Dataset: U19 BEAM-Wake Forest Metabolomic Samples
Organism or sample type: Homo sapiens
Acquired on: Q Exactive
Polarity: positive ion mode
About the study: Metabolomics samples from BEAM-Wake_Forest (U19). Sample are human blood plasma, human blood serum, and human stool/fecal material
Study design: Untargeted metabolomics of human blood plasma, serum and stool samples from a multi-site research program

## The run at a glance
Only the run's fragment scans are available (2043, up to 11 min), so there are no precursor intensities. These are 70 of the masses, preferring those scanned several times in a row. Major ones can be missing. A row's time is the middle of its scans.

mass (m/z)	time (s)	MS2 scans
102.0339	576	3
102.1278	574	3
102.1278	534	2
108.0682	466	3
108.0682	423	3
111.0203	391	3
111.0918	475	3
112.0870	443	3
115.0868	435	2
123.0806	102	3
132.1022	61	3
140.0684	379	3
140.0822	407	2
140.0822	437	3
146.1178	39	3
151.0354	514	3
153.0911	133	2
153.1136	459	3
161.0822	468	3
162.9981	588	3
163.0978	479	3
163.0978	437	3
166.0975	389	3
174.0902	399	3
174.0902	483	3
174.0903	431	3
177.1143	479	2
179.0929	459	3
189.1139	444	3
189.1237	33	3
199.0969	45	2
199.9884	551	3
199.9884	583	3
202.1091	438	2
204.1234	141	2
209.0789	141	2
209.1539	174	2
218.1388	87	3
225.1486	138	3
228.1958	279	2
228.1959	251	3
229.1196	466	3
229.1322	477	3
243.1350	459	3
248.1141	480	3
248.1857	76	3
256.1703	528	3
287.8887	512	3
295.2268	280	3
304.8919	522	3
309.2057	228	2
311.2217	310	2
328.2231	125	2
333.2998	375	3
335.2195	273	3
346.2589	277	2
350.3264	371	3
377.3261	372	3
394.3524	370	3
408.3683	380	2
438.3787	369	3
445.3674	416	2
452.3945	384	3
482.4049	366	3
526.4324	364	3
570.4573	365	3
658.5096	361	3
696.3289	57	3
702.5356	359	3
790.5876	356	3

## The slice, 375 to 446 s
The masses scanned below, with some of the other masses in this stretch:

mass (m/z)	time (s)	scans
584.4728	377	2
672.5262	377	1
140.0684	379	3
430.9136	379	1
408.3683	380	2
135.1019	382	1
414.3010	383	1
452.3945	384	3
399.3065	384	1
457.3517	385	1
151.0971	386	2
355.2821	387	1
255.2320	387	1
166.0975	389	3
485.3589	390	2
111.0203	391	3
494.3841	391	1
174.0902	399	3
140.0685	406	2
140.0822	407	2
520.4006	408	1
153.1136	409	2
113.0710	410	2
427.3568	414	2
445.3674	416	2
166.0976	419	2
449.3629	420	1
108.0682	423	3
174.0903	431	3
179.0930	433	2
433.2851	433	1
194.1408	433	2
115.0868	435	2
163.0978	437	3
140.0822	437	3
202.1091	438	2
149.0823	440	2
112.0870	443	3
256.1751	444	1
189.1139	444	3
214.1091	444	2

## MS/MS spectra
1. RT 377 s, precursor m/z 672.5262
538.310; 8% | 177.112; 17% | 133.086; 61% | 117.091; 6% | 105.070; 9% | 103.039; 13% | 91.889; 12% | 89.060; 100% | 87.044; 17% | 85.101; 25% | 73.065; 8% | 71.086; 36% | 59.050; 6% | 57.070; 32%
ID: [M+NH4]+ of C34H70O11; a weak lead is CCCCCCCCCCCCCCOCCOCCOCCOCCOCCOCCOCCOCCOCCOCCO or something close to it. (p = 0.58).
Fragment ions: 57.070 C4H9+ | 59.050 C3H7O+ | 71.086 C5H11+ | 73.065 C4H9O+ | 85.101 C6H13+ | 87.044 C4H7O2+ | 89.060 C4H9O2+ | 103.039 C4H7O3+ | 105.070 C8H9+ | 117.091 C6H13O2+ | 133.086 C6H13O3+ | 177.112 C8H17O4+

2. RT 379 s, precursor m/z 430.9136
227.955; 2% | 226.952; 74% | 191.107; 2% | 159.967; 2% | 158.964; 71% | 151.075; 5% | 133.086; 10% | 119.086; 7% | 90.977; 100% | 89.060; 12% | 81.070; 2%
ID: Likely salt cluster ion. (p = 0.84)

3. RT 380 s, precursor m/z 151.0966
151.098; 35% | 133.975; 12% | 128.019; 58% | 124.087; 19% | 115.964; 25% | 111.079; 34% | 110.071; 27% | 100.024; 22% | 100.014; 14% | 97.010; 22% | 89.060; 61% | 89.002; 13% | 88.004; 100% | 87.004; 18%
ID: Ion formula C6H15O4+; adduct and structure open. This scan alone may not settle the call. Some main peaks are unassigned, so the spectrum may be mixed.

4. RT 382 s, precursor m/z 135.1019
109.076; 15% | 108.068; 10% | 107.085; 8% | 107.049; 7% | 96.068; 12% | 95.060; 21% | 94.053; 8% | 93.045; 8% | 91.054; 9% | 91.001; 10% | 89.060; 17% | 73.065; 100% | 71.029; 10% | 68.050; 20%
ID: Likely 2-(2-Ethoxyethoxy)ethanol, CCOCCOCCO (C6H14O3, [M+H]+). (p = 0.74).
Fragment ions: 73.065 C4H9O+ (piece *CCOCC) | 89.060 C4H9O2+ (C2H6O lost)
Possible structures for C6H14O3 [M+H]+ (probability): 2-(2-Ethoxyethoxy)ethanol, CCOCCOCCO, p=0.74 | not listed, p=0.26

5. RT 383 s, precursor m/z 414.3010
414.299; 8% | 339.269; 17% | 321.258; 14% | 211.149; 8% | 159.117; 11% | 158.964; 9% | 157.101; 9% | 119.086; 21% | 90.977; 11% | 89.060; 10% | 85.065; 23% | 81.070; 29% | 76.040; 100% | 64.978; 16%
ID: Best ion formula, uncertain: C26H40NO3+. (p = 0.86).
Fragment ions: 76.040 C2H6NO2+ | 81.070 C6H9+ | 85.065 C5H9O+ | 119.086 C9H11+ | 157.101 C12H13+ | 159.117 C12H15+ | 211.149 C16H19+ | 321.258 C24H33+ (C2H7NO3 lost) | 339.269 C24H35O+ (C2H5NO2 lost) | 414.299 C26H40NO3+ precursor
Possible structures (probability): CC(CCC(=O)NCC(=O)O)C1CCC2C3CC=C4CC(O)CCC4(C)C3CCC12C as [M+H-H2O]+, p=0.20 | Glycohyodeoxycholic acid, CC(CCC(=O)NCC(=O)O)C1CCC2C3CC(O)C4CC(O)CCC4(C)C3CCC12C as [M+H-2H2O]+, p=0.11 | Glycoursodeoxycholic acid, CC(CCC(=O)NCC(=O)O)C1CCC2C3C(O)CC4CC(O)CCC4(C)C3CCC12C as [M+H-2H2O]+, p=0.09 | CC(CCC(=O)NCC(=O)O)C1CCC2C3C=CC4=CCCCC4(C)C3CCC12C as [M+H]+ (in silico), p=0.03 | not listed, p=0.57

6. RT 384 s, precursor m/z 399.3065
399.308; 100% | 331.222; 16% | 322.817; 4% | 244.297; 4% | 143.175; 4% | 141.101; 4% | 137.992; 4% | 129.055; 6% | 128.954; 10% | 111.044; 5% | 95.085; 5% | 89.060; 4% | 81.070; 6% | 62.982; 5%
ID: Best ion formula, uncertain: C21H44NaO5+. Another ion of the same compound would help confirm this.

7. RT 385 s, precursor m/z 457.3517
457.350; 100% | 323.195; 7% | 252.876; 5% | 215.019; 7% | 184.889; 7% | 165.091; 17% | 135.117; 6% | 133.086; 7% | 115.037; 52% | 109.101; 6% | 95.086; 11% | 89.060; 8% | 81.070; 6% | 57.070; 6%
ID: Best ion formula, uncertain: C24H50NaO6+. Another ion of the same compound would help confirm this. (p = 0.50).
Fragment ions: 57.070 C4H9+ | 81.070 C6H9+ | 95.086 C7H11+ | 109.101 C8H13+ | 115.037 C3H8NaO3+ | 135.117 C10H15+ | 165.091 C10H13O2+ | 457.350 C24H50NaO6+ precursor

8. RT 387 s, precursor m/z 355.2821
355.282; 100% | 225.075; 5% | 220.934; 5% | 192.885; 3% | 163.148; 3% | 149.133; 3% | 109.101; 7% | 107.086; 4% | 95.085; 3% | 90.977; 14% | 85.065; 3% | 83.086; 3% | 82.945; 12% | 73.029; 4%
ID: Ion formula C19H40NaO4+; adduct and structure open. Another ion of the same compound would help confirm this.

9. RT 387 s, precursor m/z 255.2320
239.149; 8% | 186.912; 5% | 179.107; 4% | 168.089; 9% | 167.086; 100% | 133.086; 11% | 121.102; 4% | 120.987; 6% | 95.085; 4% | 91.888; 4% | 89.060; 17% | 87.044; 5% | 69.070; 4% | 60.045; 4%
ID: Best ion formula, uncertain: C16H31O2+. Some main peaks are unassigned, so the spectrum may be mixed.

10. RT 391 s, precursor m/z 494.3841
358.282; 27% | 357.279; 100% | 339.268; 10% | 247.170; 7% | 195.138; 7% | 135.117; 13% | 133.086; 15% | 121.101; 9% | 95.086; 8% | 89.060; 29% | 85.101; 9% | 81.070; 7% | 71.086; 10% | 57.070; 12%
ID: Likely formula C29H48O5 ([M+NH4]+, ion C29H52NO5+). Some main peaks are unassigned, so the spectrum may be mixed.

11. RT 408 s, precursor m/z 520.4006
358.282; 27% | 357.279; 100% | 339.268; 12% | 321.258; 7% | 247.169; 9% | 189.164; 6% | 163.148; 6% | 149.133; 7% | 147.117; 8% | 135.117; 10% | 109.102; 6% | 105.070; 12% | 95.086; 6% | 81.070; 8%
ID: Best ion formula, uncertain: C31H54NO5+. (p = 0.71).
Fragment ions: 81.070 C6H9+ | 95.086 C7H11+ | 105.070 C8H9+ | 109.102 C8H13+ | 135.117 C10H15+ | 147.117 C11H15+ | 149.133 C11H17+ | 163.148 C12H19+ | 189.164 C14H21+ | 247.169 C16H23O2+ | 357.279 C24H37O2+ (C7H17NO3 lost)
Possible structures for C31H50O5 [M+NH4]+ (probability): CC(CCC(=O)O)C1CCC2C3CCC4CC(OC(=O)C5CCCCC5)CCC4(C)C3CC(O)C12C (in silico), p=0.07 | CC(CCC(=O)O)C1CCC2C3C(O)CC4CC(OC(=O)C5CCCCC5)CCC4(C)C3CCC12C (in silico), p=0.05 | not listed, p=0.88

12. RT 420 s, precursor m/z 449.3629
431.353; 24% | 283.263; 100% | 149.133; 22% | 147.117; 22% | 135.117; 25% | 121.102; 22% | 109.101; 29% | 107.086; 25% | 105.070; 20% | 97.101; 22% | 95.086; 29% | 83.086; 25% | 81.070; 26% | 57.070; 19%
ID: Ion formula C28H49O4+; adduct and structure open. This scan alone may not settle the call. (p = 0.95).
Fragment ions: 57.070 C4H9+ | 81.070 C6H9+ | 83.086 C6H11+ | 95.086 C7H11+ | 97.101 C7H13+ | 105.070 C8H9+ | 107.086 C8H11+ | 109.101 C8H13+ | 121.102 C9H13+ | 135.117 C10H15+ | 147.117 C11H15+ | 149.133 C11H17+ | 283.263 C18H35O2+ (C10H14O2 lost) | 431.353 C28H47O3+ (H2O lost)

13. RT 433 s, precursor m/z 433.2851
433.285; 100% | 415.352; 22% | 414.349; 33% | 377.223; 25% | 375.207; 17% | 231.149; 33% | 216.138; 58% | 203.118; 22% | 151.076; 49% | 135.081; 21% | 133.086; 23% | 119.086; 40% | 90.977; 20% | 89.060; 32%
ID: Likely CCOc1ccc2c(c1)C(C)=CC(C)(C)N2c1cc(OCC)cc2c1NC(C)(C)C=C2C (C28H36N2O2, [M+H]+). (p = 0.71). Class: Quinolines and derivatives.
Fragment ions: 119.086 C9H11+ | 135.081 C9H11O+ | 151.076 C9H11O2+ | 203.118 C12H15N2O+ | 216.138 C14H18NO+ | 231.149 C14H19N2O+ | 375.207 C24H27N2O2+ (C4H10 lost) | 377.223 C24H29N2O2+ (C4H8 lost) | 433.285 C28H37N2O2+ precursor
Possible structures for C28H36N2O2 [M+H]+ (probability): CCOc1ccc2c(c1)C(C)=CC(C)(C)N2c1cc(OCC)cc2c1NC(C)(C)C=C2C, p=0.71 | not listed, p=0.29

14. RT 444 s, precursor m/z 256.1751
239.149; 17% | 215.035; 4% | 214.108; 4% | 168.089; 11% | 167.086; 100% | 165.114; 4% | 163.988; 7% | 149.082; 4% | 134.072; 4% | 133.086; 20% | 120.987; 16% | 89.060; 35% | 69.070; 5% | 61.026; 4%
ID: Best ion formula, uncertain: C10H26NO6+. Another ion of the same compound would help confirm this. Some main peaks are unassigned, so the spectrum may be mixed.

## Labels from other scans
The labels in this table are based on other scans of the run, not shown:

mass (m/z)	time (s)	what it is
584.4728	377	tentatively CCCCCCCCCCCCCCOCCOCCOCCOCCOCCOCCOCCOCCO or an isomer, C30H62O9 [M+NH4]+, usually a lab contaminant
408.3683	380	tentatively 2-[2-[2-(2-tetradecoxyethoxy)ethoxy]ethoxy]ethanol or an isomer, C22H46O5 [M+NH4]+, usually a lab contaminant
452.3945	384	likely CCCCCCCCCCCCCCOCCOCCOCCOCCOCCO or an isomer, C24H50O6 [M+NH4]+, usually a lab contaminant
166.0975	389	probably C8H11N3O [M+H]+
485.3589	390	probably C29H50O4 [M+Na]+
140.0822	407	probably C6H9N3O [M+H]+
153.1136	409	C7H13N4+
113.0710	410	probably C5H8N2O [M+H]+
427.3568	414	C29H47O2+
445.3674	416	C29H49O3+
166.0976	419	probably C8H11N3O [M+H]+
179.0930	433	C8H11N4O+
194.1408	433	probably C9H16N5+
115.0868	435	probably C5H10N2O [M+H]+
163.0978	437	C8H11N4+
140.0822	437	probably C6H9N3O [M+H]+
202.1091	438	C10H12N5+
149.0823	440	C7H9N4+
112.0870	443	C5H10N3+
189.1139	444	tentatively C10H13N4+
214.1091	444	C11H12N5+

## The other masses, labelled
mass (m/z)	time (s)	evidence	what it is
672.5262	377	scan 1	tentatively CCCCCCCCCCCCCCOCCOCCOCCOCCOCCOCCOCCOCCOCCOCCO or an isomer, C34H70O11 [M+NH4]+, usually a lab contaminant
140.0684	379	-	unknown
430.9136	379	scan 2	probably a salt cluster ion
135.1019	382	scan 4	likely 2-(2-Ethoxyethoxy)ethanol, C6H14O3 [M+H]+, usually a lab contaminant
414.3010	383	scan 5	tentatively C26H40NO3+
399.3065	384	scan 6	tentatively C21H44NaO5+
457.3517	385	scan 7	tentatively C24H50NaO6+
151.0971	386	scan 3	probably C6H15O4+ (the spectrum may be mixed)
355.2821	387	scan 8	probably C19H40NaO4+
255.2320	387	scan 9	tentatively C16H31O2+ (the spectrum may be mixed)
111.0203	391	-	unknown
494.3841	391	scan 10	probably C29H48O5 [M+NH4]+ (the spectrum may be mixed)
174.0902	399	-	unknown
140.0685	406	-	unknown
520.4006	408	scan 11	tentatively C31H54NO5+
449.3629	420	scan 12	probably C28H49O4+
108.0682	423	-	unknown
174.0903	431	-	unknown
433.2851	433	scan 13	likely CCOc1ccc2c(c1)C(C)=CC(C)(C)N2c1cc(OCC)cc2c1NC(C)(C)C=C2C, C28H36N2O2 [M+H]+, usually a lab contaminant
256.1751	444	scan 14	tentatively C10H26NO6+ (the spectrum may be mixed)